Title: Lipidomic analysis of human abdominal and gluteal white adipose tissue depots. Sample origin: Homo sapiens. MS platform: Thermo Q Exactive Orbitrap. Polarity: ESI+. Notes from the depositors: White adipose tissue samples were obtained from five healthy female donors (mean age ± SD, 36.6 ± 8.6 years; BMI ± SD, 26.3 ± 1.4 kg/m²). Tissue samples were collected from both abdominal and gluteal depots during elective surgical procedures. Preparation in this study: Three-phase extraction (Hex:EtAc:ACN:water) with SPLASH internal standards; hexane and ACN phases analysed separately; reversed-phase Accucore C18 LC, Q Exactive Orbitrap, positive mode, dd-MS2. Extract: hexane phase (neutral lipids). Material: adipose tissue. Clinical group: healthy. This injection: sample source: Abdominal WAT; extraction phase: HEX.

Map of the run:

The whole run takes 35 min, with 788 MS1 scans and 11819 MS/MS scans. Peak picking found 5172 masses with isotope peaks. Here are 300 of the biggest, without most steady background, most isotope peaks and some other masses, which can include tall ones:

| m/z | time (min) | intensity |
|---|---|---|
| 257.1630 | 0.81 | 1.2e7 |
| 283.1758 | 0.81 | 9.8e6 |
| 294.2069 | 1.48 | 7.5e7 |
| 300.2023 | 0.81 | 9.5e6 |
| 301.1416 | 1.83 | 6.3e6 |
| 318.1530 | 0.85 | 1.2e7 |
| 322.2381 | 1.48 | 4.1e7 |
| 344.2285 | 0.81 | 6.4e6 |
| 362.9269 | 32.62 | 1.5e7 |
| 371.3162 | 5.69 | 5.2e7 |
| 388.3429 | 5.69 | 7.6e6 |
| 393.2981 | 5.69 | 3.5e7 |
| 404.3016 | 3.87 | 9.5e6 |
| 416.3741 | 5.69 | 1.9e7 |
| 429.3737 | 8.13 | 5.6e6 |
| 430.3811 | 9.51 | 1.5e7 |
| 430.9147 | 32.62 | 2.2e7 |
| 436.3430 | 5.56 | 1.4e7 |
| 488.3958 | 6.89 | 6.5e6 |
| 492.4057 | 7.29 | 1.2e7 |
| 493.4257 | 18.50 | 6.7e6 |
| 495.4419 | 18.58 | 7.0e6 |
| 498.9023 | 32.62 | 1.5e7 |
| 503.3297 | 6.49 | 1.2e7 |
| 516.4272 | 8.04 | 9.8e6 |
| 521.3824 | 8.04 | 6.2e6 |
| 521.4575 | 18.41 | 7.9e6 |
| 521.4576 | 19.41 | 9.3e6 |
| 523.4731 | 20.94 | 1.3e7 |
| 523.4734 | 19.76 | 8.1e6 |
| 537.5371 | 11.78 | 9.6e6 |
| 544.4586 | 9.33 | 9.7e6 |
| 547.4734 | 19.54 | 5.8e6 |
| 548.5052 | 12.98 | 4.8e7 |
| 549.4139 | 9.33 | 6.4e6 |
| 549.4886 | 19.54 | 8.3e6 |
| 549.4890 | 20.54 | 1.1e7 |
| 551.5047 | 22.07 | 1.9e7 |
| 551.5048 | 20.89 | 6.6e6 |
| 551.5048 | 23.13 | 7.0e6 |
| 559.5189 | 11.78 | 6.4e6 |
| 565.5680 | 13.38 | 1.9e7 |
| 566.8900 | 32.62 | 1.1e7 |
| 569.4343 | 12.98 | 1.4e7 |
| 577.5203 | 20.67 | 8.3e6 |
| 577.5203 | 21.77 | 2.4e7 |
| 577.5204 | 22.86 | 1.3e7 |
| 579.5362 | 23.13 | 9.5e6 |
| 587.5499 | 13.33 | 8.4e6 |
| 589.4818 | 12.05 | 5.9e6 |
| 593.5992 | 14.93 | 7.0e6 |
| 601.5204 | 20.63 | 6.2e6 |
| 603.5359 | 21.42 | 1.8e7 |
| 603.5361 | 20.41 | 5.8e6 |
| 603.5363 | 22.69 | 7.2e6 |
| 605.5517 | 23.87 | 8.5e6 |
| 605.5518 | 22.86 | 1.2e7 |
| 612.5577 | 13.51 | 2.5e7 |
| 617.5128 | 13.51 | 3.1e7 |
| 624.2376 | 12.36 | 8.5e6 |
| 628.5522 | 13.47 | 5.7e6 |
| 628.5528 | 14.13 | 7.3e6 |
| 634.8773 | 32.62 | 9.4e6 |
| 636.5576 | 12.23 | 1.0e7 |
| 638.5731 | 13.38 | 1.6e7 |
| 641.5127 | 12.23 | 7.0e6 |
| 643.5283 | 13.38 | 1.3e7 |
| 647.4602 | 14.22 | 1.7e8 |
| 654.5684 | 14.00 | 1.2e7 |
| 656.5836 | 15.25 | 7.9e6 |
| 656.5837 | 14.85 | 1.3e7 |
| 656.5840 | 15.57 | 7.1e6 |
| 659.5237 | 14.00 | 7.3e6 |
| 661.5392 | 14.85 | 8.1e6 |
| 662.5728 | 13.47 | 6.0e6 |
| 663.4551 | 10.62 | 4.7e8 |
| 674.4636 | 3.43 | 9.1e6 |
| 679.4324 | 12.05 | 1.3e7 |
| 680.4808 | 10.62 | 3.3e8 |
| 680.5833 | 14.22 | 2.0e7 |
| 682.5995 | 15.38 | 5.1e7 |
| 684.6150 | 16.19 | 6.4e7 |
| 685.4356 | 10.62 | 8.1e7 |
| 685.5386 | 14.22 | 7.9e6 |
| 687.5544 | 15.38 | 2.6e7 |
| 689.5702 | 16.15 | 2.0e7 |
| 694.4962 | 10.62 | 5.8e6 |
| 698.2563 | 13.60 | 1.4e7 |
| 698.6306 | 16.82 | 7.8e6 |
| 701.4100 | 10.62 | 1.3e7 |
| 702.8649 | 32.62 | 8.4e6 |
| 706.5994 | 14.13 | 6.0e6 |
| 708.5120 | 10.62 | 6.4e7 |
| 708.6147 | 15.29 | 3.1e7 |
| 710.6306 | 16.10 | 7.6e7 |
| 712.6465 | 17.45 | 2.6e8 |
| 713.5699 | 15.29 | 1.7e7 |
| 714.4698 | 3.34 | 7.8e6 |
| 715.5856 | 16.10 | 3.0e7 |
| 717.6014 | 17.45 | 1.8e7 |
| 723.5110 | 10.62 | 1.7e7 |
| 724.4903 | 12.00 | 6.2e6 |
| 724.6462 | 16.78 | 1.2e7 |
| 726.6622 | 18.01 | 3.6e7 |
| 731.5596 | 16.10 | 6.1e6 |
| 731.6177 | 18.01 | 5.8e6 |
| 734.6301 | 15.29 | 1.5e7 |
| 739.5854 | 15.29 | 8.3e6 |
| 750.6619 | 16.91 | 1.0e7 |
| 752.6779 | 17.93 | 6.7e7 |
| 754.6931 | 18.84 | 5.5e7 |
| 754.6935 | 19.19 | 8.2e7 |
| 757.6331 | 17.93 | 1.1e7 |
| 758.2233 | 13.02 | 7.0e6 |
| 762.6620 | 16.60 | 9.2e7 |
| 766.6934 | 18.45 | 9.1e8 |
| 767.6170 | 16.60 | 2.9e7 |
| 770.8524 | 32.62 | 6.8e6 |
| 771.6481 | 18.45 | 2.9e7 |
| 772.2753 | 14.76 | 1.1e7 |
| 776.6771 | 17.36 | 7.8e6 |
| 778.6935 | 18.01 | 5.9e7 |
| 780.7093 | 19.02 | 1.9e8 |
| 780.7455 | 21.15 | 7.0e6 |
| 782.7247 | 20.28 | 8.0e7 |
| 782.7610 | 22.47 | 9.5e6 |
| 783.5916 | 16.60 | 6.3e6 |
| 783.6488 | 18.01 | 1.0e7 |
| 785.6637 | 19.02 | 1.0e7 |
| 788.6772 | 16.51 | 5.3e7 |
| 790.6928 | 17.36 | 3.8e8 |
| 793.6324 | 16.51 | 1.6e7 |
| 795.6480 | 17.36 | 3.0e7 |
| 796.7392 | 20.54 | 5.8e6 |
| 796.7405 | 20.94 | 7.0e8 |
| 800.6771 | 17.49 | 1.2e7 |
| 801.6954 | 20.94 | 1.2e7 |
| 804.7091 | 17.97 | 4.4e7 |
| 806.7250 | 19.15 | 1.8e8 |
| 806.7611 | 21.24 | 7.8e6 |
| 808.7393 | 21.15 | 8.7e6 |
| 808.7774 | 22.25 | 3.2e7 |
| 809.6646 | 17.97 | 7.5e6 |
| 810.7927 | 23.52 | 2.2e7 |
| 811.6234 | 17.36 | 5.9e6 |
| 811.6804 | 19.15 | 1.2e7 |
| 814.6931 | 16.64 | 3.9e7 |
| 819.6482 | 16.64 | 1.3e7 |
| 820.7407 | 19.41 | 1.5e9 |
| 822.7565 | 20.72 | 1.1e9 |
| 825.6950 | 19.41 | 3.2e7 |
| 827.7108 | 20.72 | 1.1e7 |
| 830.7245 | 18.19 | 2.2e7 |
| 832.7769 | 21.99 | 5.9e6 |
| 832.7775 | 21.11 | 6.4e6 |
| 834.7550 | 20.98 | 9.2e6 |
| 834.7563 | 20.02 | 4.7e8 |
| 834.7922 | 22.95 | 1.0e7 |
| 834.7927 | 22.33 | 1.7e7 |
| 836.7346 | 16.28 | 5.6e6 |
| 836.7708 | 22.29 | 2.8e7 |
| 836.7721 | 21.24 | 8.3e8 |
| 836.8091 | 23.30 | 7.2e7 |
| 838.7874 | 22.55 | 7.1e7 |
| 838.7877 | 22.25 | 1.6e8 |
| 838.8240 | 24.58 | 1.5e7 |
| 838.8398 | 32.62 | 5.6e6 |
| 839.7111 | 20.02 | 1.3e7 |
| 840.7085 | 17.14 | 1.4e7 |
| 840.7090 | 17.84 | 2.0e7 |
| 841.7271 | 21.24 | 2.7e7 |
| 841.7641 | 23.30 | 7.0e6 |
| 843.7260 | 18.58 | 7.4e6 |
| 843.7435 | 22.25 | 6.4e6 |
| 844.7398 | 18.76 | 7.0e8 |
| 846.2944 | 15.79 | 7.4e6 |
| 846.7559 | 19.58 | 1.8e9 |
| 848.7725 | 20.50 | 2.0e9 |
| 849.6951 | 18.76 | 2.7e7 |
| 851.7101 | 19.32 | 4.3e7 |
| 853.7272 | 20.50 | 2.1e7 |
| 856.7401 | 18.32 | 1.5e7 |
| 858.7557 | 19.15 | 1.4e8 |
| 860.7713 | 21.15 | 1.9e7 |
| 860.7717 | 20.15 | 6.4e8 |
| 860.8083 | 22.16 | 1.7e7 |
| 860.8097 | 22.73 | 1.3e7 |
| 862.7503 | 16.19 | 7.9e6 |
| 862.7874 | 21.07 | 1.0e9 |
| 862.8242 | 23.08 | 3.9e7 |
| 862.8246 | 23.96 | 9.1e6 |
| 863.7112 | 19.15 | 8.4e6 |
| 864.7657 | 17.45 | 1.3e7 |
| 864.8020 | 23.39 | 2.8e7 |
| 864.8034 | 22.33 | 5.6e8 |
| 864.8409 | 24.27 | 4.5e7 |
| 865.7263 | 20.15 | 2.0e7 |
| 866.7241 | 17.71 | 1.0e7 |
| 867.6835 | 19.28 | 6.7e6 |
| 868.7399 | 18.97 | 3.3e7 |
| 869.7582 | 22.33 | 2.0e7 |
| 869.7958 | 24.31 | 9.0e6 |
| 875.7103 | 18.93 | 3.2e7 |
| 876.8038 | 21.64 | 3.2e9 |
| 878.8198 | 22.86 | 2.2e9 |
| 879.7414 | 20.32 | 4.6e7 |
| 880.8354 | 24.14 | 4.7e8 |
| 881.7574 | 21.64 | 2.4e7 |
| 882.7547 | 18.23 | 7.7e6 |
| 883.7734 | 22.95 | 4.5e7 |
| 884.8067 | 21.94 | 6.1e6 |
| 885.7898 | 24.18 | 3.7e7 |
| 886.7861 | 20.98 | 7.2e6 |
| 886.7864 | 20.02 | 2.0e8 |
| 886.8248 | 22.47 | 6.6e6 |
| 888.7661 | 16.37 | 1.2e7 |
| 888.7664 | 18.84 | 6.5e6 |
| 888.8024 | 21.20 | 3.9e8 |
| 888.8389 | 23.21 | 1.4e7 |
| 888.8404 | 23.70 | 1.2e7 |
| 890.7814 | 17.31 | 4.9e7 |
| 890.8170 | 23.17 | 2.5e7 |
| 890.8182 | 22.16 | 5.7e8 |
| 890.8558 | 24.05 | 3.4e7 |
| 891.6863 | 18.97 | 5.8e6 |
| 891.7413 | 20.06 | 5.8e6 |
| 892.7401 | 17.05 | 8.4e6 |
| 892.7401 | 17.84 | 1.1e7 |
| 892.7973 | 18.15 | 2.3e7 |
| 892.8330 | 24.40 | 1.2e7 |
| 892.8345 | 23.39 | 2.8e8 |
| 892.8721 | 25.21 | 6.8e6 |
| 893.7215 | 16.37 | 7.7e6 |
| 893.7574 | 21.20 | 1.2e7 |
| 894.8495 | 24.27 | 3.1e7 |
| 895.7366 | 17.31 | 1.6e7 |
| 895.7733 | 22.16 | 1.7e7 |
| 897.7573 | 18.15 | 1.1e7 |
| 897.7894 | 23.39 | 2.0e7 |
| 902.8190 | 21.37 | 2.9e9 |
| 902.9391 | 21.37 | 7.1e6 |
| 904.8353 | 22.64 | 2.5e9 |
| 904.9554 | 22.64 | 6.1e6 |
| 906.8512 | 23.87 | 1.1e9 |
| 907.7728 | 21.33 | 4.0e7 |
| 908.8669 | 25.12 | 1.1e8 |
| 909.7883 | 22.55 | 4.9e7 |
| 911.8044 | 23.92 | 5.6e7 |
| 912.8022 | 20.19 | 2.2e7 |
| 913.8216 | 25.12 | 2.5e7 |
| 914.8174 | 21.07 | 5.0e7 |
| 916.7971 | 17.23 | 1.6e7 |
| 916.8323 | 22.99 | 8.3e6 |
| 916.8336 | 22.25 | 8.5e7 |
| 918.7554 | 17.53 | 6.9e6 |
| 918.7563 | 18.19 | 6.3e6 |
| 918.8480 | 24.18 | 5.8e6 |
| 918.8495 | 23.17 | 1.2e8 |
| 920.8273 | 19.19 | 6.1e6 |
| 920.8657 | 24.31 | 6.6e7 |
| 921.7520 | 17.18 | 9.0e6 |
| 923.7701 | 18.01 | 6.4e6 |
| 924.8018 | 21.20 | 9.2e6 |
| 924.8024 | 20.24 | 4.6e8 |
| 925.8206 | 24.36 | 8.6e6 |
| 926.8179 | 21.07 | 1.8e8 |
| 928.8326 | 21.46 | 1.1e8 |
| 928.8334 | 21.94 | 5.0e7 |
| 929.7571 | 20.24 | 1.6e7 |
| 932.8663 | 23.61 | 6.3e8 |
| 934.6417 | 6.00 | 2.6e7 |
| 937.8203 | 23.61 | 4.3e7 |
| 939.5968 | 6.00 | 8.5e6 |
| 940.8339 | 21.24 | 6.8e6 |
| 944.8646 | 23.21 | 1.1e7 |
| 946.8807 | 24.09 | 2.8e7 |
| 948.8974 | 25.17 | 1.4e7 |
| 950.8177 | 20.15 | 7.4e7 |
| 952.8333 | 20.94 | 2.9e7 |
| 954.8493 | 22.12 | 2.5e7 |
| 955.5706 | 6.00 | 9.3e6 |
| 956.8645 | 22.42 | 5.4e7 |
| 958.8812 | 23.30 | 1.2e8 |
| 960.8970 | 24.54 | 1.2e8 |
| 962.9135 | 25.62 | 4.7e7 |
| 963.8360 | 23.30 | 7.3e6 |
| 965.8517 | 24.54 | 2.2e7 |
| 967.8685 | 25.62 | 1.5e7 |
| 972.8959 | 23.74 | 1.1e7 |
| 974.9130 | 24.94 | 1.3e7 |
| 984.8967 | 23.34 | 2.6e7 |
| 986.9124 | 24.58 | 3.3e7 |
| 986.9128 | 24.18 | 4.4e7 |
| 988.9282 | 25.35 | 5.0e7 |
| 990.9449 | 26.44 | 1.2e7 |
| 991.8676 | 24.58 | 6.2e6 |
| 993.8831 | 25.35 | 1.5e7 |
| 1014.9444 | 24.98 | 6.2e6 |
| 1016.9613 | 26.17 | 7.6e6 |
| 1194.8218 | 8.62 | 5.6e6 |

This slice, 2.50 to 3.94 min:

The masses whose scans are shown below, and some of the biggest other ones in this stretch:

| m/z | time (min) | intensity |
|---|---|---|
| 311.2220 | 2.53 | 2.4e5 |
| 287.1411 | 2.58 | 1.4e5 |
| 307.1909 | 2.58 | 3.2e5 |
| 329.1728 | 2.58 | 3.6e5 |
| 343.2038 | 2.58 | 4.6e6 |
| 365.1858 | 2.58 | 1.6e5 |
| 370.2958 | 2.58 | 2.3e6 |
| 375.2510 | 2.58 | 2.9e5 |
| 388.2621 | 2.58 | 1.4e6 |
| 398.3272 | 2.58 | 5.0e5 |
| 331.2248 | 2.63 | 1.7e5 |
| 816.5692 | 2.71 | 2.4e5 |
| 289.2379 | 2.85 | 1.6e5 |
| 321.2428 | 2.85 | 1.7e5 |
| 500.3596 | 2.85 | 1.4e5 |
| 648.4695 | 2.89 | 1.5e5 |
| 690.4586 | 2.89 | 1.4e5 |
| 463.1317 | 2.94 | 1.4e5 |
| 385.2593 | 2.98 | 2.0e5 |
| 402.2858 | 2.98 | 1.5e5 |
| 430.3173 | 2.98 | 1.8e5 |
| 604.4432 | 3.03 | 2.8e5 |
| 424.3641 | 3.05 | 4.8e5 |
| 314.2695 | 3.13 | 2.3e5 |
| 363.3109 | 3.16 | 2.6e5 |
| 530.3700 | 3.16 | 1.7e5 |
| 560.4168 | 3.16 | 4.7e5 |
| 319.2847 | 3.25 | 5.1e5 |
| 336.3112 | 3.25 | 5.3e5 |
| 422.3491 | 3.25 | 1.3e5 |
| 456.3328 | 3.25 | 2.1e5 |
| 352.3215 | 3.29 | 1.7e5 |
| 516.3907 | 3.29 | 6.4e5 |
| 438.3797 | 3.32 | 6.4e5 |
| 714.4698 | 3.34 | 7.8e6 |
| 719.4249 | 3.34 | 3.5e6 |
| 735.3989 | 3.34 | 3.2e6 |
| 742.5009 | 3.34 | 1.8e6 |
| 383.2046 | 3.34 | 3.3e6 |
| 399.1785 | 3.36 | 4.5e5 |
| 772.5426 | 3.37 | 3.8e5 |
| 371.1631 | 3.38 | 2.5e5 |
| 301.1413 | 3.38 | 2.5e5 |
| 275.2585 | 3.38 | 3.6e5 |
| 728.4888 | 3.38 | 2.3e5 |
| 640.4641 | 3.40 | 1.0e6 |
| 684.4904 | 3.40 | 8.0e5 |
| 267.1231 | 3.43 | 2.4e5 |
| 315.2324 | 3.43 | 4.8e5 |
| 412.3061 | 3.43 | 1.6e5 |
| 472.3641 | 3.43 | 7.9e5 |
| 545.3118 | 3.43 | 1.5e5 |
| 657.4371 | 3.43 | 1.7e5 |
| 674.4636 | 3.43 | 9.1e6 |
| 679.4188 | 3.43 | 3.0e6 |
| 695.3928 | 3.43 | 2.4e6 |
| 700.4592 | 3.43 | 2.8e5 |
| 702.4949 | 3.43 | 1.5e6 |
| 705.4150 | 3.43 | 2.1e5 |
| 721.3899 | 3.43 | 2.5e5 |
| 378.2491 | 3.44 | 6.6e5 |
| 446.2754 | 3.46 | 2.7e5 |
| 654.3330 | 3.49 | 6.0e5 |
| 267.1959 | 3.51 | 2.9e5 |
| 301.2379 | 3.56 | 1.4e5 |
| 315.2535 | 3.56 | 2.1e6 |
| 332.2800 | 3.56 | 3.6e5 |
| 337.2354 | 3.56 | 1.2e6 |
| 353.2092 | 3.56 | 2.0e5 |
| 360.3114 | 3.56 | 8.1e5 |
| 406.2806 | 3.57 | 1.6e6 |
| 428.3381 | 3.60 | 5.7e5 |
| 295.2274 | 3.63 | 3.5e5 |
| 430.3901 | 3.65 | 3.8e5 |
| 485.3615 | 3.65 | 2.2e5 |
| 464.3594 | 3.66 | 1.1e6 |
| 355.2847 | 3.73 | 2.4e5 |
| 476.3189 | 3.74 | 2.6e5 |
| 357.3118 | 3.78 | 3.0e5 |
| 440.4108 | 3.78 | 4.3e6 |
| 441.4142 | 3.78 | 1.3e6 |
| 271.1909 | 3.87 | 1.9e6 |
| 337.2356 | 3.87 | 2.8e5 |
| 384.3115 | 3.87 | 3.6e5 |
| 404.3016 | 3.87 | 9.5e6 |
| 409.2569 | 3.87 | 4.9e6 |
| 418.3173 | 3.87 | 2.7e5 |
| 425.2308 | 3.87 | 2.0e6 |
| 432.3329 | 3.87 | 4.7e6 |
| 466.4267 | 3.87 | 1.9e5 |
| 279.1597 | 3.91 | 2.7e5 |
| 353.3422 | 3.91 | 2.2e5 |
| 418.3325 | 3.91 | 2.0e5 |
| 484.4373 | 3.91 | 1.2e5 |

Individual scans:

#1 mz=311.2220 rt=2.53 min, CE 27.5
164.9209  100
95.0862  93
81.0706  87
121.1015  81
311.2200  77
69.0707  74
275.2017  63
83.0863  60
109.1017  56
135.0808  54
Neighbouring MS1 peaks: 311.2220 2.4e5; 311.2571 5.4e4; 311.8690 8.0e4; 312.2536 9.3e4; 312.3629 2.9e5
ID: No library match. No formula scored well. Mass differences fit 2 H2O to 275.2017. Fragments with one fitting formula: 135.0808 C9H11O+, 109.1017 C8H13+, 95.0862 C7H11+, 83.0863 C6H11+, 81.0706 C6H9+, 69.0707 C5H9+.

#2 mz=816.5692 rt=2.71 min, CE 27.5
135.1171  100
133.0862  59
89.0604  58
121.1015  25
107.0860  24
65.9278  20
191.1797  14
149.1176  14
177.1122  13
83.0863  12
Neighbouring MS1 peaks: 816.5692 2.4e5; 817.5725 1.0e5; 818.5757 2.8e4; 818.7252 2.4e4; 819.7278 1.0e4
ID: Best ion formula, uncertain: C40H82NO15+. This spectrum alone may not be enough to confirm it. (p = 0.83).
Fragment ions:
83.0863: C6H11+
89.0604: C4H9O2+
107.0860: C8H11+
133.0862: C6H13O3+
177.1122: C8H17O4+
191.1797: C14H23+
Possible structures for C40H78O15 [M+NH4]+ (probability):
CCCCCCCC(=O)OCCOCCOCCOCCOCCOCCOCCOCCOCCOCCOCCOCCOC(=O)CCCCCCC: 31%
CCCCCCCCCC(=O)OCCOCCOCCOCCOCCOCCOCCOCCOCCOCCOCCOCCOC(=O)CCCCC: 8%
CCCCC(CC)C(=O)OCCOCCOCCOCCOCCOCCOCCOCCOCCOCCOCCOCCOC(=O)C(CC)CCCC: 8%
CCCCCCCC(=O)OCCOCCOCCOCCOCCOCCOCCOCCOCCOCCOCCOCCOC(=O)C(CC)CCCC: 6%
something else: 47%

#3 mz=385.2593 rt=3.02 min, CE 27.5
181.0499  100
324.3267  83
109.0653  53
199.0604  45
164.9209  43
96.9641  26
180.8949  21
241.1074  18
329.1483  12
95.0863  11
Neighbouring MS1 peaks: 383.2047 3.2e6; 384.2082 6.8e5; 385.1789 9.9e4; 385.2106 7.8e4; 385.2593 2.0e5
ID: Best ion formula, uncertain: C21H37O6+. This spectrum alone may not be enough to confirm it. (p = 0.61) The spectrum may be mixed.
Fragment ions:
95.0863: C7H11+
109.0653: C7H9O+
181.0499: C9H9O4+
199.0604: C9H11O5+
241.1074: C12H17O5+

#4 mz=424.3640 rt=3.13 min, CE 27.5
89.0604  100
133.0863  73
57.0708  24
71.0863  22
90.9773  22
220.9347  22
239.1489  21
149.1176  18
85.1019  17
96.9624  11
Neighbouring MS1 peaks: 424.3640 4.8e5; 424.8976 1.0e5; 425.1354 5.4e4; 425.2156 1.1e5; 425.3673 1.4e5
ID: [M+NH4]+ of C22H46O6; probably Laureth-5, CCCCCCCCCCCCOCCOCCOCCOCCOCCO or a near isomer. (p = 0.90). Class: Organooxygen compounds.
Fragment ions:
57.0708: C4H9+
71.0863: C5H11+
85.1019: C6H13+
Possible structures for C22H46O6 [M+NH4]+ (probability):
Laureth-5, CCCCCCCCCCCCOCCOCCOCCOCCOCCO: 34%
CCCCCC(C)CCCCCOCCOCCOCCOCCOCCO: 7%
CCCCCCCCC(C)CCOCCOCCOCCOCCOCCO: 6%
CCCCCCC(C)CCCCOCCOCCOCCOCCOCCO: 3%
something else: 50%

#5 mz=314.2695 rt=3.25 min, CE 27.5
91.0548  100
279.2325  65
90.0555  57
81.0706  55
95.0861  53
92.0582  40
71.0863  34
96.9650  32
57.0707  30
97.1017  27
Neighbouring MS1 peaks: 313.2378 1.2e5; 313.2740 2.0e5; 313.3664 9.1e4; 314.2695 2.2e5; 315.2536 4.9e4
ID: Best ion formula, uncertain: C18H36NO3+. (p = 0.89) The spectrum may be mixed.
Fragment ions:
57.0707: C4H9+
71.0863: C5H11+
81.0706: C6H9+
90.0555: C3H8NO2+
91.0548: C7H7+
95.0861: C7H11+
97.1017: C7H13+
279.2325: C18H31O2+ loss of H2O + NH3

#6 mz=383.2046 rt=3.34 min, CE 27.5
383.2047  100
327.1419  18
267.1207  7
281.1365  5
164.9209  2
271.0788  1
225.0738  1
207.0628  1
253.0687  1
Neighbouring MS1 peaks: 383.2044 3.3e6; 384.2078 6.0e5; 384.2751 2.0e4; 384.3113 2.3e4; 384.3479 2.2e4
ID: [M+Na]+ of C18H32O7, probably Tributyl citrate, CCCCOC(=O)CC(O)(CC(=O)OCCCC)C(=O)OCCCC. (p = 0.88). Class: Carboxylic acids and derivatives.
Fragment ions:
207.0628: C9H12NaO4+
225.0738: C9H14NaO5+
253.0687: C10H14NaO6+
267.1207: C12H20NaO5+
281.1365: C13H22NaO5+
327.1419: C14H24NaO7+ loss of C4H8
383.2047: C18H32NaO7+ (precursor)
Possible structures for C18H32O7 [M+Na]+ (probability):
Tributyl citrate, CCCCOC(=O)CC(O)(CC(=O)OCCCC)C(=O)OCCCC: 88%
tris(2-methylpropyl) 2-hydroxypropane-1,2,3-tricarboxylate, CC(C)COC(=O)CC(O)(CC(=O)OCC(C)C)C(=O)OCC(C)C: 6%
something else: 6%

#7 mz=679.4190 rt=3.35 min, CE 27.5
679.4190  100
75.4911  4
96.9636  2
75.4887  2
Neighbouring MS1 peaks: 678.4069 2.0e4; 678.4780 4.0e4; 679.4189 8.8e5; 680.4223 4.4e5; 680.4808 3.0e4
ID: The ion is C39H60NaO8+. This ion alone may not settle the call.

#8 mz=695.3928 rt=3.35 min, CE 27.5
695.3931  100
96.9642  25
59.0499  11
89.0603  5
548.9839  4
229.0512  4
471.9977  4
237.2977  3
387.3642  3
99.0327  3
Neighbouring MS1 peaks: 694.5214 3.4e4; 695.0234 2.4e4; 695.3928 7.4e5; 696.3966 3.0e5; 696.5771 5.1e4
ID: Elutes with scan 7, and together they fit one molecule, C39H60O8, as [M+Na]+ there and [M+K]+ here. That would make the ion C39H60KO8+.

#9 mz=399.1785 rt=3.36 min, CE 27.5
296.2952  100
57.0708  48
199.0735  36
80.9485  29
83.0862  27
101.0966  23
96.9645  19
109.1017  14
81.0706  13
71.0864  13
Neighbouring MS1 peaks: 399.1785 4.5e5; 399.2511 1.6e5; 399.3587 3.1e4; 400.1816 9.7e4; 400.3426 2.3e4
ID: The ion is C18H32KO7+. This ion alone may not settle the call. (p = 0.97).
Fragment ions:
57.0708: C4H9+
71.0864: C5H11+
81.0706: C6H9+
83.0862: C6H11+
101.0966: C6H13O+
109.1017: C8H13+
199.0735: C8H16KO3+

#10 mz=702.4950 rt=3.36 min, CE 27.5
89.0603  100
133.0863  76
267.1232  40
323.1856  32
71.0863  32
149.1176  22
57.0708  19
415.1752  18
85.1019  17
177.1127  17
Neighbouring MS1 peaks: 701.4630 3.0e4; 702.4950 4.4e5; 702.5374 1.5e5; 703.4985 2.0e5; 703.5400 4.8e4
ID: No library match. No formula scored well. Fragments with one fitting formula: 133.0863 C6H13O3+, 89.0603 C4H9O2+, 85.1019 C6H13+, 71.0863 C5H11+, 57.0708 C4H9+.

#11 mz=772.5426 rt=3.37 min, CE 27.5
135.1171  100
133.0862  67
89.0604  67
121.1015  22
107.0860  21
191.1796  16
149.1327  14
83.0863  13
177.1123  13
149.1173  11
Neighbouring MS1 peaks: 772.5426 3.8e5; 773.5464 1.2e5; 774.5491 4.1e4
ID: Best ion formula, uncertain: C38H78NO14+. This spectrum alone may not be enough to confirm it. (p = 0.80).
Fragment ions:
83.0863: C6H11+
89.0604: C4H9O2+
107.0860: C8H11+
133.0862: C6H13O3+
177.1123: C8H17O4+
191.1796: C14H23+

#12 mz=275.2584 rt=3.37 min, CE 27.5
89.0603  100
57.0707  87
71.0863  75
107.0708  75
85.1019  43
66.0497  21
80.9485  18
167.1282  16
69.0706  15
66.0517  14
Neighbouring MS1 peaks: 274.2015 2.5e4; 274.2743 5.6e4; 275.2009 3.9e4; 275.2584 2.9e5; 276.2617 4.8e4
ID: [M+H]+ of C16H34O3; probably 2-(2-dodecoxyethoxy)ethanol, CCCCCCCCCCCCOCCOCCO or a near isomer. (p = 0.74).
Fragment ions:
57.0707: C4H9+
69.0706: C5H9+
71.0863: C5H11+
85.1019: C6H13+
107.0708: C4H11O3+

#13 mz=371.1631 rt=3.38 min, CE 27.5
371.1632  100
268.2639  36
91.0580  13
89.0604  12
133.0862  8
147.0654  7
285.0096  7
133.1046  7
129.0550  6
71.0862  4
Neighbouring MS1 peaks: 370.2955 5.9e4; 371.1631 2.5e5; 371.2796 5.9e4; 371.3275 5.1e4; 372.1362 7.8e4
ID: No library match. No formula scored well. Fragments with one fitting formula: 133.0862 C6H13O3+, 129.0550 C6H9O3+, 89.0604 C4H9O2+, 71.0862 C5H11+.

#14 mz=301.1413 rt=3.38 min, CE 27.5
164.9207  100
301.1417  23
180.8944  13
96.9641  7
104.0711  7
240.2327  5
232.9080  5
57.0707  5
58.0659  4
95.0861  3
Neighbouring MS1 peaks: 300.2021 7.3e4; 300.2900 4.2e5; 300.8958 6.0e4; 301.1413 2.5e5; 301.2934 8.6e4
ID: The ion is C16H22NaO4+. This ion alone may not settle the call. Much of the strong signal is not assigned to this ion.

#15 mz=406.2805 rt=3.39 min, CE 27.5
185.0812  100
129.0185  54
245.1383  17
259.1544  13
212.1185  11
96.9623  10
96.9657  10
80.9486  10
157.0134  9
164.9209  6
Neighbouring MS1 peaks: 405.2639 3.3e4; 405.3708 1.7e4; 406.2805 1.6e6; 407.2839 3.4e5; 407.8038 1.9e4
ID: Ion C20H40NO7+, likely [M+NH4]+ of C20H36O7; structure open. A better scan would help confirm this. (p = 0.89).
Fragment ions:
129.0185: C5H5O4+
157.0134: C6H5O5+
185.0812: C9H13O4+
259.1544: C13H23O5+
Possible structures for C20H36O7 [M+NH4]+ (probability):
CCCCCCOC(=O)C(O)(CC(=O)OCCCC)CC(=O)OCCCC: 16%
CCCCCCOC(=O)CC(O)(CC(=O)OCCCC)C(=O)OCCCC (in silico): 9%
something else: 75%

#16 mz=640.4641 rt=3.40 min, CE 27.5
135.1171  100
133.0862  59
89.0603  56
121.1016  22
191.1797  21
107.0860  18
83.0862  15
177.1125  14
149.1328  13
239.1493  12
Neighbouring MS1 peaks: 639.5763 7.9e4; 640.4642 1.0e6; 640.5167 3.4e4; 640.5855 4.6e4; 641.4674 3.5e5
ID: Best ion formula, uncertain: C32H66NO11+. This spectrum alone may not be enough to confirm it. (p = 0.79).
Fragment ions:
83.0862: C6H11+
89.0603: C4H9O2+
107.0860: C8H11+
133.0862: C6H13O3+
177.1125: C8H17O4+
191.1797: C14H23+
239.1493: C10H23O6+

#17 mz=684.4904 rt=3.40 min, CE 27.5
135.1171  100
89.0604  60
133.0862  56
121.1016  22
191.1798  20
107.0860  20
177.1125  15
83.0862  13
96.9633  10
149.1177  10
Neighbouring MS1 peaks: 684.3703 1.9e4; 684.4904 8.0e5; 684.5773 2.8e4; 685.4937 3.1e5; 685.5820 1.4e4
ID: Ion C34H70NO12+, likely [M+NH4]+ of C34H66O12; structure open. (p = 0.70).
Fragment ions:
83.0862: C6H11+
89.0604: C4H9O2+
107.0860: C8H11+
133.0862: C6H13O3+
177.1125: C8H17O4+
191.1798: C14H23+
Possible structures for C34H66O12 [M+NH4]+ (probability):
CC(C)CC(C)(C#CC(C)(CC(C)C)OCCOCCOCCOCCOCCO)OCCOCCOCCOCCOCCO: 35%
something else: 65%

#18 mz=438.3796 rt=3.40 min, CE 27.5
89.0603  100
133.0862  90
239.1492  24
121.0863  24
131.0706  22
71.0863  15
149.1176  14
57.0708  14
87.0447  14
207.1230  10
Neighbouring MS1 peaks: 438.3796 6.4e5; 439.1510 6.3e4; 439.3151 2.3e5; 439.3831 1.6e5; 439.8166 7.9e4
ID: Ion C23H52NO6+, likely [M+NH4]+ of C23H48O6; structure open. (p = 0.84). Class: Organooxygen compounds. A better scan would help confirm this.
Fragment ions:
57.0708: C4H9+
71.0863: C5H11+
87.0447: C4H7O2+
131.0706: C6H11O3+
207.1230: C9H19O5+
239.1492: C10H23O6+
Possible structures for C23H48O6 [M+NH4]+ (probability):
2-[2-[2-[2-(2-tridecoxyethoxy)ethoxy]ethoxy]ethoxy]ethanol, CCCCCCCCCCCCCOCCOCCOCCOCCOCCO: 10%
CCCCCCCCCCCC(C)OCCOCCOCCOCCOCCO (in silico): 6%
CCCCCCCC(CCCCC)OCCOCCOCCOCCOCCO: 3%
something else: 81%

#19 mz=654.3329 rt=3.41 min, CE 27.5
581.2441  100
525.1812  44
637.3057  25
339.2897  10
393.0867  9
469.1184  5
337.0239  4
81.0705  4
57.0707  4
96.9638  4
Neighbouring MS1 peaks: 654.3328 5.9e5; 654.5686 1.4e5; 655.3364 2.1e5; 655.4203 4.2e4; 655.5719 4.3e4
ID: Best ion formula, uncertain: C33H54NO8P2+. This ion alone may not settle the call. (p = 0.58).
Fragment ions:
57.0707: C4H9+
81.0705: C6H9+
469.1184: C21H27O8P2+
525.1812: C25H35O8P2+
581.2441: C29H43O8P2+ loss of C4H11N

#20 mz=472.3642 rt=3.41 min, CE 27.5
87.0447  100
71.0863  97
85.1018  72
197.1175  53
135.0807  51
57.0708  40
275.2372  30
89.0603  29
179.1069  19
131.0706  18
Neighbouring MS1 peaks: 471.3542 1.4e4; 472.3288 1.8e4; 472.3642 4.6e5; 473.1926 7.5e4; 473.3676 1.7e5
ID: Best ion formula, uncertain: C26H50NO6+. This spectrum alone may not be enough to confirm it. (p = 0.78).
Fragment ions:
57.0708: C4H9+
71.0863: C5H11+
85.1018: C6H13+
87.0447: C4H7O2+
131.0706: C6H11O3+
135.0807: C9H11O+
179.1069: C11H15O2+
197.1175: C11H17O3+

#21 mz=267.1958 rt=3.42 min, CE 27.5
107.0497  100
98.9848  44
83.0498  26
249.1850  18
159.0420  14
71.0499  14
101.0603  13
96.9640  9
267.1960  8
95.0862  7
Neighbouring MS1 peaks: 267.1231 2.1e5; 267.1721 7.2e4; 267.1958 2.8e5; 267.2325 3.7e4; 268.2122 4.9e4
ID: Ion C16H27O3+, likely [M+H]+ of C16H26O3; structure open. (p = 0.89) The spectrum may be mixed.
Fragment ions:
71.0499: C4H7O+
83.0498: C5H7O+
95.0862: C7H11+
101.0603: C5H9O2+
107.0497: C7H7O+
267.1960: C16H27O3+ (precursor)

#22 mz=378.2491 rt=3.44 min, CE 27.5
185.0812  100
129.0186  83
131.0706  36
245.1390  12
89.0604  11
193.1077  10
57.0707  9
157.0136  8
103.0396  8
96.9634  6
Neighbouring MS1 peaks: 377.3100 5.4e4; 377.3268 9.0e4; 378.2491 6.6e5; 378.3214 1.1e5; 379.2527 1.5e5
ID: [M+NH4]+ of C18H32O7, probably Tributyl citrate, CCCCOC(=O)CC(O)(CC(=O)OCCCC)C(=O)OCCCC. (p = 0.70). Class: Carboxylic acids and derivatives.
Fragment ions:
57.0707: C4H9+ from *CCCC
89.0604: C4H9O2+
103.0396: C4H7O3+
129.0186: C5H5O4+
131.0706: C6H11O3+
157.0136: C6H5O5+
185.0812: C9H13O4+
193.1077: C8H17O5+
245.1390: C12H21O5+ from *C(O)(CC(=O)OCCCC)C(=O)OCCCC
Possible structures for C18H32O7 [M+NH4]+ (probability):
Tributyl citrate, CCCCOC(=O)CC(O)(CC(=O)OCCCC)C(=O)OCCCC: 70%
tris(2-methylpropyl) 2-hydroxypropane-1,2,3-tricarboxylate, CC(C)COC(=O)CC(O)(CC(=O)OCC(C)C)C(=O)OCC(C)C: 5%
dibutyl 2-(1-butylperoxyethenyl)-2-hydroxybutanedioate, C=C(OOCCCC)C(O)(CC(=O)OCCCC)C(=O)OCCCC: 3%
something else: 22%

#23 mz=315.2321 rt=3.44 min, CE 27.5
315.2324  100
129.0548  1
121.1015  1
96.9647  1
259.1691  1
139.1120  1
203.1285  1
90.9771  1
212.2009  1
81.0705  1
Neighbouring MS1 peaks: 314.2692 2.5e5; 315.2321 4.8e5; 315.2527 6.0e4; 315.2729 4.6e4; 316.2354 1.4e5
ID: The ion is C21H31O2+. A better scan would help confirm this.

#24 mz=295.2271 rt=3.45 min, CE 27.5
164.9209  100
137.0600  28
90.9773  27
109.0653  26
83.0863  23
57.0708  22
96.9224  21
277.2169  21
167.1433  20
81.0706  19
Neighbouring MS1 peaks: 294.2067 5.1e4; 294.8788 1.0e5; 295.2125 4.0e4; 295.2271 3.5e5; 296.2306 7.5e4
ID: Ion C18H31O3+, likely [M+H]+ of C18H30O3; structure open. (p = 0.77).
Fragment ions:
57.0708: C4H9+
81.0706: C6H9+
83.0863: C6H11+
109.0653: C7H9O+
137.0600: C8H9O2+
167.1433: C11H19O+
277.2169: C18H29O2+ loss of H2O

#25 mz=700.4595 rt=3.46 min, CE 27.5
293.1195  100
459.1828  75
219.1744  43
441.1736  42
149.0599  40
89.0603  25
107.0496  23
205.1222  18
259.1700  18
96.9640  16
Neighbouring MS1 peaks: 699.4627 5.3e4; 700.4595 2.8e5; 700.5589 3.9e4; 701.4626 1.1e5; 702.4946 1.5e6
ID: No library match. No formula scored well. Fragments with one fitting formula: 107.0496 C7H7O+, 89.0603 C4H9O2+.

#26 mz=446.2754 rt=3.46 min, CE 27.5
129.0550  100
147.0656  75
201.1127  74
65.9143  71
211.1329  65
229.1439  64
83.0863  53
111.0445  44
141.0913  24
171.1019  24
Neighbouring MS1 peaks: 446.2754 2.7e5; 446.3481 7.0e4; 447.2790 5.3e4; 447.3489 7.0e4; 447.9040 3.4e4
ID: Ion C22H40NO8+, likely [M+NH4]+ of C22H36O8; structure open. (p = 0.88).
Fragment ions:
83.0863: C6H11+
111.0445: C6H7O2+
129.0550: C6H9O3+
141.0913: C8H13O2+
147.0656: C6H11O4+
171.1019: C9H15O3+
201.1127: C10H17O4+
229.1439: C12H21O4+
Possible structures for C22H36O8 [M+NH4]+ (probability):
O=C1CCCCC(=O)OCCCCOC(=O)CCCCC(=O)OCCCCCCO1 (in silico): 9%
CC1(C)COC(=O)CCCCC(=O)OCC(C)(C)COC(=O)CCCCC(=O)OC1: 4%
O=C1CCCCCCC(=O)OCCCCOC(=O)CCCCC(=O)OCCCCO1 (in silico): 3%
something else: 84%

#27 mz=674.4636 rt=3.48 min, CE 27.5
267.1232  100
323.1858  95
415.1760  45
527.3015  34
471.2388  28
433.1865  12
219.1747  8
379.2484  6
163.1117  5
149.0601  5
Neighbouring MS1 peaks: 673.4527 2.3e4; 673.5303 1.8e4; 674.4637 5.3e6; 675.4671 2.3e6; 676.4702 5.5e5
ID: Comes out with scan 7, and the two masses fit one molecule, C39H60O8, as [M+Na]+ there and [M+NH4]+ here. [M+NH4]+ of C39H60O8, probably CC(C)(C)c1cc(CCC(=O)OCC(CO)(CO)COC(=O)CCc2cc(C(C)(C)C)c(O)c(C(C)(C)C)c2)cc(C(C)(C)C)c1O. (p = 0.77). Class: Benzene and substituted derivatives.
Fragment ions:
149.0601: C9H9O2+
163.1117: C11H15O+
219.1747: C15H23O+ from *Cc1cc(C(C)(C)C)c(O)c(C(C)(C)C)c1
267.1232: C14H19O5+
323.1858: C18H27O5+
379.2484: C22H35O5+
433.1865: C23H29O8+
Possible structures for C39H60O8 [M+NH4]+ (probability):
CC(C)(C)c1cc(CCC(=O)OCC(CO)(CO)COC(=O)CCc2cc(C(C)(C)C)c(O)c(C(C)(C)C)c2)cc(C(C)(C)C)c1O: 77%
something else: 23%

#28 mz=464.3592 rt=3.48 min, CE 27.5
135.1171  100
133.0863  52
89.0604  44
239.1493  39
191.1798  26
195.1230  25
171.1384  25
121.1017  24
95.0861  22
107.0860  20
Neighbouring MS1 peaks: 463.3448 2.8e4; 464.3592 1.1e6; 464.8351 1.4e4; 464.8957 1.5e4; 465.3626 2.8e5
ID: Best ion formula, uncertain: C24H50NO7+. This spectrum alone may not be enough to confirm it. (p = 0.81).
Fragment ions:
95.0861: C7H11+
107.0860: C8H11+
171.1384: C10H19O2+
191.1798: C14H23+
195.1230: C8H19O5+
239.1493: C10H23O6+
Possible structures for C24H46O7 [M+NH4]+ (probability):
Tetraethylene glycol di(2-ethylhexanoate), CCCCC(CC)C(=O)OCCOCCOCCOCCOC(=O)C(CC)CCCC: 48%
2-[2-[2-(2-octanoyloxyethoxy)ethoxy]ethoxy]ethyl octanoate, CCCCCCCC(=O)OCCOCCOCCOCCOC(=O)CCCCCCC: 3%
something else: 49%

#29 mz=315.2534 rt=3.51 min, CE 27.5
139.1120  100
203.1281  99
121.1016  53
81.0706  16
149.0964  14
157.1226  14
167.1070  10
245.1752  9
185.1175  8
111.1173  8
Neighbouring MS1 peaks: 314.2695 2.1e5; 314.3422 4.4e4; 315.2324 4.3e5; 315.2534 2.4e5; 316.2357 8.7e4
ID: [M+H]+ of Dibutyl sebacate (C18H34O4); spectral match. CCCCOC(=O)CCCCCCCCC(=O)OCCCC. (Lipids and lipid-like molecules > Fatty Acyls).
Fragment ions:
81.0706: C6H9+
111.1173: C8H15+
139.1120: C9H15O+
149.0964: C10H13O+
157.1226: C9H17O2+ from *CCCCC(=O)OCCCC
167.1070: C10H15O2+
185.1175: C10H17O3+
203.1281: C10H19O4+

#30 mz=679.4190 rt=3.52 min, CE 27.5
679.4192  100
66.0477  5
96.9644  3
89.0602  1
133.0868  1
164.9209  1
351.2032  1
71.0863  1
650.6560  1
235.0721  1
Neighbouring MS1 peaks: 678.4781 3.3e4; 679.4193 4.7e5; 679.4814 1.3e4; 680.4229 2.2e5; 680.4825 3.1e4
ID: Comes out with scan 27, and the two masses fit one molecule, C39H60O8, as [M+NH4]+ there and [M+Na]+ here. [M+Na]+ of C39H60O8, probably CC(C)(C)c1cc(CCC(=O)OCC(CO)(CO)COC(=O)CCc2cc(C(C)(C)C)c(O)c(C(C)(C)C)c2)cc(C(C)(C)C)c1O. (p = 0.72). Class: Benzene and substituted derivatives. This ion alone may not settle the call.
Fragment ions:
71.0863: C5H11+
351.2032: C16H31O8+
679.4192: C39H60NaO8+ (precursor)

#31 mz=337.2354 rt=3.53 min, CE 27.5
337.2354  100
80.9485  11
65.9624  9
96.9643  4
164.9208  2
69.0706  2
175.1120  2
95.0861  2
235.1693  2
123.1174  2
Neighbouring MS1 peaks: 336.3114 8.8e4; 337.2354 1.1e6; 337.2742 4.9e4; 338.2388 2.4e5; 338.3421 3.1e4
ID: Comes out with scan 29, and together they fit one molecule, C18H34O4, as [M+H]+ there and [M+Na]+ here. That would make the ion C18H34NaO4+.

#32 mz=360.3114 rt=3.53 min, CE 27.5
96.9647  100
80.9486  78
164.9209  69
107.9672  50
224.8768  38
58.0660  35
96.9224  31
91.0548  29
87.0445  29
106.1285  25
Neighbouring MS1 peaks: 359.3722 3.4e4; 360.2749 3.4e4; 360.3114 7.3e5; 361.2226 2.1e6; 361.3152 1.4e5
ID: Best ion formula, uncertain: C20H42NO4+. This ion alone may not settle the call.

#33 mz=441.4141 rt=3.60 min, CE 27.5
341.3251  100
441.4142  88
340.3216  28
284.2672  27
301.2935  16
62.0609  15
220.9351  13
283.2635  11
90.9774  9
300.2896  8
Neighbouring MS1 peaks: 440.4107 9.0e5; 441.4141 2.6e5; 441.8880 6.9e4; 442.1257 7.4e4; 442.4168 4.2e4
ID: The ion is C27H54NO3+. What was isolated is the M+1 isotope of that ion.

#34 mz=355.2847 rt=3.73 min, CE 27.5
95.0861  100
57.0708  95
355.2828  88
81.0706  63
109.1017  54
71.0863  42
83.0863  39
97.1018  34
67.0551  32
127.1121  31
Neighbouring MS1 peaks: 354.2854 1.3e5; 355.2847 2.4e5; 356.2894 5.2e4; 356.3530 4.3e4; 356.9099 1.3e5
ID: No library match. No formula scored well. Fragments with one fitting formula: 127.1121 C8H15O+, 109.1017 C8H13+, 97.1018 C7H13+, 95.0861 C7H11+, 83.0863 C6H11+, 81.0706 C6H9+, 71.0863 C5H11+, 67.0551 C5H7+.

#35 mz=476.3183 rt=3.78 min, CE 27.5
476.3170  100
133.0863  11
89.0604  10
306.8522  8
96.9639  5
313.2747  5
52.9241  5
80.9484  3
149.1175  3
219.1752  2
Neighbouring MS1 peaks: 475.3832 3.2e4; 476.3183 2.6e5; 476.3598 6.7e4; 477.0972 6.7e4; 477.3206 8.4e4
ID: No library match. No formula scored well. Fragments with one fitting formula: 133.0863 C6H13O3+, 89.0604 C4H9O2+.

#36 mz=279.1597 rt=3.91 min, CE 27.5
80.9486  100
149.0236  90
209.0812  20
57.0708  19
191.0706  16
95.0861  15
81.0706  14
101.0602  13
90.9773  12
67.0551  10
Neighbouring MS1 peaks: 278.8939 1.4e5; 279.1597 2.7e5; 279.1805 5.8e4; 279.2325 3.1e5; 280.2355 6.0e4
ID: Ion C16H23O4+, likely [M+H]+ of C16H22O4; structure open. (p = 0.92) The spectrum may be mixed.
Fragment ions:
57.0708: C4H9+
67.0551: C5H7+
81.0706: C6H9+
95.0861: C7H11+
101.0602: C5H9O2+
149.0236: C8H5O3+
191.0706: C11H11O3+ loss of C5H12O
209.0812: C11H13O4+ loss of C5H10
Possible structures for C16H22O4 [M+H]+ (probability):
2-O-pentan-2-yl 1-O-propyl benzene-1,2-dicarboxylate, CCCOC(=O)c1ccccc1C(=O)OC(C)CCC: 5%
Dibutyl phthalate, CCCCOC(=O)c1ccccc1C(=O)OCCCC: 4%
Diisobutyl phthalate, CC(C)COC(=O)c1ccccc1C(=O)OCC(C)C: 3%
something else: 88%

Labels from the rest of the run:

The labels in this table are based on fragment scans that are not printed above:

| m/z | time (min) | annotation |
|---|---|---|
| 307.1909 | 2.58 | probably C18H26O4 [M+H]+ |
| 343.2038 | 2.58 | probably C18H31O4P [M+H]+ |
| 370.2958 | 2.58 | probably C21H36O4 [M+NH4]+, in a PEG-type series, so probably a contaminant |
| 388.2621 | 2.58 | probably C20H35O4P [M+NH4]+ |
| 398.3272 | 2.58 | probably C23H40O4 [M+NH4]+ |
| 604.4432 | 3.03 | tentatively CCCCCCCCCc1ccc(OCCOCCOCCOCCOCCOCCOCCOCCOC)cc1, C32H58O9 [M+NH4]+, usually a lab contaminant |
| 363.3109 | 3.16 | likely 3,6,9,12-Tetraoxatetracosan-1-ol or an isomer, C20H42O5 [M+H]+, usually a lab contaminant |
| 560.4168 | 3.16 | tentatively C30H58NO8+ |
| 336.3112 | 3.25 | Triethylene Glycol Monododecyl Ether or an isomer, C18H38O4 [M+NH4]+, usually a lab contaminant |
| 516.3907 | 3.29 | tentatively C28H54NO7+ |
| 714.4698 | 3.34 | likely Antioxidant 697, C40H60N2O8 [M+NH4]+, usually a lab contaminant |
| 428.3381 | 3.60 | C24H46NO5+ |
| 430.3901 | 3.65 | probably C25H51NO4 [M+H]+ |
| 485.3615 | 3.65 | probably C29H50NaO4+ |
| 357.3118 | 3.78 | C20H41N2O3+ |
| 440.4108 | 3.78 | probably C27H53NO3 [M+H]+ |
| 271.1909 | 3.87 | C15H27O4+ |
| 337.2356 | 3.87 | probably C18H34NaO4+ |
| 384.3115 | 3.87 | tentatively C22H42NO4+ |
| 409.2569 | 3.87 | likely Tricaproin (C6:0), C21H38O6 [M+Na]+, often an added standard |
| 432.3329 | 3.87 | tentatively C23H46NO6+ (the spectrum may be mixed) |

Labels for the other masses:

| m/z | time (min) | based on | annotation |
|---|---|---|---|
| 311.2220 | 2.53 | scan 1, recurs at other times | not assigned (perhaps background, or a peak's tail) |
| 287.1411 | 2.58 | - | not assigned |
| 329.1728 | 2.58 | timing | probably [M+Na]+ of the molecule that gives 307.1909 (C18H26O4) |
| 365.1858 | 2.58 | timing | probably [M+Na]+ of the molecule that gives 343.2038 (C18H31O4P) |
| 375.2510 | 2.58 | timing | probably [M+Na]+ of the molecule that gives 370.2958 (C21H36O4), in a PEG-type series, so probably a contaminant |
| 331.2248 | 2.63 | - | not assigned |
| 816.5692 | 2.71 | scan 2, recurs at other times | tentatively C40H82NO15+ (perhaps background, or a peak's tail) |
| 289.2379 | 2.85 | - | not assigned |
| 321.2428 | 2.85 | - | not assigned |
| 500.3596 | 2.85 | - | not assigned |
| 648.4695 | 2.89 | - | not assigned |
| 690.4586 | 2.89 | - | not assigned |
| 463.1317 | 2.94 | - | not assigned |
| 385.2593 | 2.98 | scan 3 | tentatively C21H37O6+ (the spectrum may be mixed) |
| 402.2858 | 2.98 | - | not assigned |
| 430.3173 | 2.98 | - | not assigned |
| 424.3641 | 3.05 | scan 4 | likely Laureth-5 or an isomer, C22H46O6 [M+NH4]+, usually a lab contaminant |
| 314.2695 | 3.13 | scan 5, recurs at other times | tentatively C18H36NO3+ (the spectrum may be mixed) (perhaps background, or a peak's tail) |
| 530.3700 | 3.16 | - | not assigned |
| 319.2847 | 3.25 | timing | probably [M+H]+ of the molecule that gives 336.3112 (Triethylene Glycol Monododecyl Ether or an isomer), usually a lab contaminant |
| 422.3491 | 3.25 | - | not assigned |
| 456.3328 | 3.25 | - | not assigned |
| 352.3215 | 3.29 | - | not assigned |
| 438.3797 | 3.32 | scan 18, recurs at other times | probably C23H48O6 [M+NH4]+ (perhaps background, or a peak's tail) |
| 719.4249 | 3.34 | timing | probably [M+Na]+ of the molecule that gives 714.4698 (likely Antioxidant 697), usually a lab contaminant |
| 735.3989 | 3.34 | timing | probably [M+K]+ of the molecule that gives 714.4698 (likely Antioxidant 697), usually a lab contaminant |
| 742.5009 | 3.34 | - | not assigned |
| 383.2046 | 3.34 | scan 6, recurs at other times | likely Tributyl citrate, C18H32O7 [M+Na]+, usually a lab contaminant (perhaps background, or a peak's tail) |
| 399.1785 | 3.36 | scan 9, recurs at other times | probably C18H32KO7+ (perhaps background, or a peak's tail) |
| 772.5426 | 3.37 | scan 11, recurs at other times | tentatively C38H78NO14+ (perhaps background, or a peak's tail) |
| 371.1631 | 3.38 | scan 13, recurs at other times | not assigned (perhaps background, or a peak's tail) |
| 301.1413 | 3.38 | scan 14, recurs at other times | probably C16H22NaO4+ (the spectrum may be mixed) (perhaps background, or a peak's tail) |
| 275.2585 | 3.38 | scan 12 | likely 2-(2-dodecoxyethoxy)ethanol or an isomer, C16H34O3 [M+H]+, usually a lab contaminant |
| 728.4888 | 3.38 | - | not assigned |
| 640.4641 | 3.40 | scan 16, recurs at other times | tentatively C32H66NO11+ (perhaps background, or a peak's tail) |
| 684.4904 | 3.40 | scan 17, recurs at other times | probably C34H66O12 [M+NH4]+ (perhaps background, or a peak's tail) |
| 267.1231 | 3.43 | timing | probably an in-source fragment of the molecule that gives 674.4636 (C39H60O8), usually a lab contaminant |
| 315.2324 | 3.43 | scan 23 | probably C21H31O2+ |
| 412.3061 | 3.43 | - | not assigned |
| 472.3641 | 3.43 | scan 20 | tentatively C26H50NO6+ |
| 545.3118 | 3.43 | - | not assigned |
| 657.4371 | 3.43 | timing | probably [M+H]+ of the molecule that gives 674.4636 (C39H60O8), usually a lab contaminant |
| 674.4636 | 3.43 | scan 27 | likely CC(C)(C)c1cc(CCC(=O)OCC(CO)(CO)COC(=O)CCc2cc(C(C)(C)C)c(O)c(C(C)(C)C)c2)cc(C(C)(C)C)c1O, C39H60O8 [M+NH4]+, usually a lab contaminant |
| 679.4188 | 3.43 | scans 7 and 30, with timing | probably [M+Na]+ of the molecule that gives 674.4636 (C39H60O8), usually a lab contaminant |
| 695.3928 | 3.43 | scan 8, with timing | probably [M+K]+ of the molecule that gives 674.4636 (C39H60O8), usually a lab contaminant |
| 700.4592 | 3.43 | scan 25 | not assigned |
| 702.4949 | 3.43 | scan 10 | not assigned |
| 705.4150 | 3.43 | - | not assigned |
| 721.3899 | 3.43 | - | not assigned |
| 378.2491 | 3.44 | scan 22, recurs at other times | likely Tributyl citrate, C18H32O7 [M+NH4]+, usually a lab contaminant (perhaps background, or a peak's tail) |
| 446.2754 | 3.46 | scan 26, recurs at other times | probably C22H36O8 [M+NH4]+ (perhaps background, or a peak's tail) |
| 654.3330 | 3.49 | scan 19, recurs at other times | tentatively C33H54NO8P2+ (perhaps background, or a peak's tail) |
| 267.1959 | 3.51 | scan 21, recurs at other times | probably C16H26O3 [M+H]+ (the spectrum may be mixed) (perhaps background, or a peak's tail) |
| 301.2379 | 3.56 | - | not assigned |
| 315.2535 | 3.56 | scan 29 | putatively Dibutyl sebacate, C18H34O4 [M+H]+, usually a lab contaminant |
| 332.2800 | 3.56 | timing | probably [M+NH4]+ of the molecule that gives 315.2535 (putatively Dibutyl sebacate), usually a lab contaminant |
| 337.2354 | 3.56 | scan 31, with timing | probably [M+Na]+ of the molecule that gives 315.2535 (putatively Dibutyl sebacate), usually a lab contaminant |
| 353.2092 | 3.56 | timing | probably [M+K]+ of the molecule that gives 315.2535 (putatively Dibutyl sebacate), usually a lab contaminant |
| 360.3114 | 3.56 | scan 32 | tentatively C20H42NO4+ |
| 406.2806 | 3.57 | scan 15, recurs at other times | probably C20H36O7 [M+NH4]+ (perhaps background, or a peak's tail) |
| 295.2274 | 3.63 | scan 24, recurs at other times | probably C18H30O3 [M+H]+ (perhaps background, or a peak's tail) |
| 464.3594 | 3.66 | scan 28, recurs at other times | tentatively C24H50NO7+ (perhaps background, or a peak's tail) |
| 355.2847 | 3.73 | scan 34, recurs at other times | not assigned (perhaps background, or a peak's tail) |
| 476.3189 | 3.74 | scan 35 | not assigned |
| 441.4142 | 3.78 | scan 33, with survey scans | probably an isotope peak of 440.4108 |
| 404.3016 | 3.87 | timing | probably [M+NH4]+ of the molecule that gives 409.2569 (likely Tricaproin (C6:0)), often an added standard |
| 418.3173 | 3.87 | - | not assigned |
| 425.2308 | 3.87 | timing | probably [M+K]+ of the molecule that gives 409.2569 (likely Tricaproin (C6:0)), often an added standard |
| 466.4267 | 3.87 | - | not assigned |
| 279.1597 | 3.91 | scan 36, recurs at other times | probably C16H22O4 [M+H]+ (the spectrum may be mixed) (perhaps background, or a peak's tail) |
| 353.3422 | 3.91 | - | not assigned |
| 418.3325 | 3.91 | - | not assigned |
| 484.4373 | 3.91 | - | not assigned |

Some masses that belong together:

- At 2.58 min, 2 masses probably come from one molecule, C18H31O4P: 343.2038 [M+H]+ and 365.1858 [M+Na]+.
- At 2.58 min, 2 masses probably come from one molecule, C21H36O4, in a PEG-type series, so probably a contaminant: 370.2958 [M+NH4]+ and 375.2510 [M+Na]+.
- At 2.58 min, 2 masses probably come from one molecule, C18H26O4: 307.1909 [M+H]+ and 329.1728 [M+Na]+.
- At 3.25 min, 2 masses probably come from one molecule, Triethylene Glycol Monododecyl Ether or an isomer (C18H38O4), usually a lab contaminant: 336.3112 [M+NH4]+ and 319.2847 [M+H]+.
- At 3.34 min, 3 masses probably come from one molecule, likely Antioxidant 697 (C40H60N2O8), usually a lab contaminant: 714.4698 [M+NH4]+, 719.4249 [M+Na]+ and 735.3989 [M+K]+.
- At 3.43 min, 5 masses probably come from one molecule, likely CC(C)(C)c1cc(CCC(=O)OCC(CO)(CO)COC(=O)CCc2cc(C(C)(C)C)c(O)c(C(C)(C)C)c2)cc(C(C)(C)C)c1O (C39H60O8), usually a lab contaminant: 674.4636 [M+NH4]+, 657.4371 [M+H]+, 679.4188 [M+Na]+, 695.3928 [M+K]+ and 267.1231 fragment.
- At 3.56 min, 4 masses probably come from one molecule, putatively Dibutyl sebacate (C18H34O4), usually a lab contaminant: 315.2535 [M+H]+, 337.2354 [M+Na]+, 332.2800 [M+NH4]+ and 353.2092 [M+K]+.
- At 3.87 min, 3 masses probably come from one molecule, likely Tricaproin (C6:0) (C21H38O6), often an added standard: 409.2569 [M+Na]+, 404.3016 [M+NH4]+ and 425.2308 [M+K]+.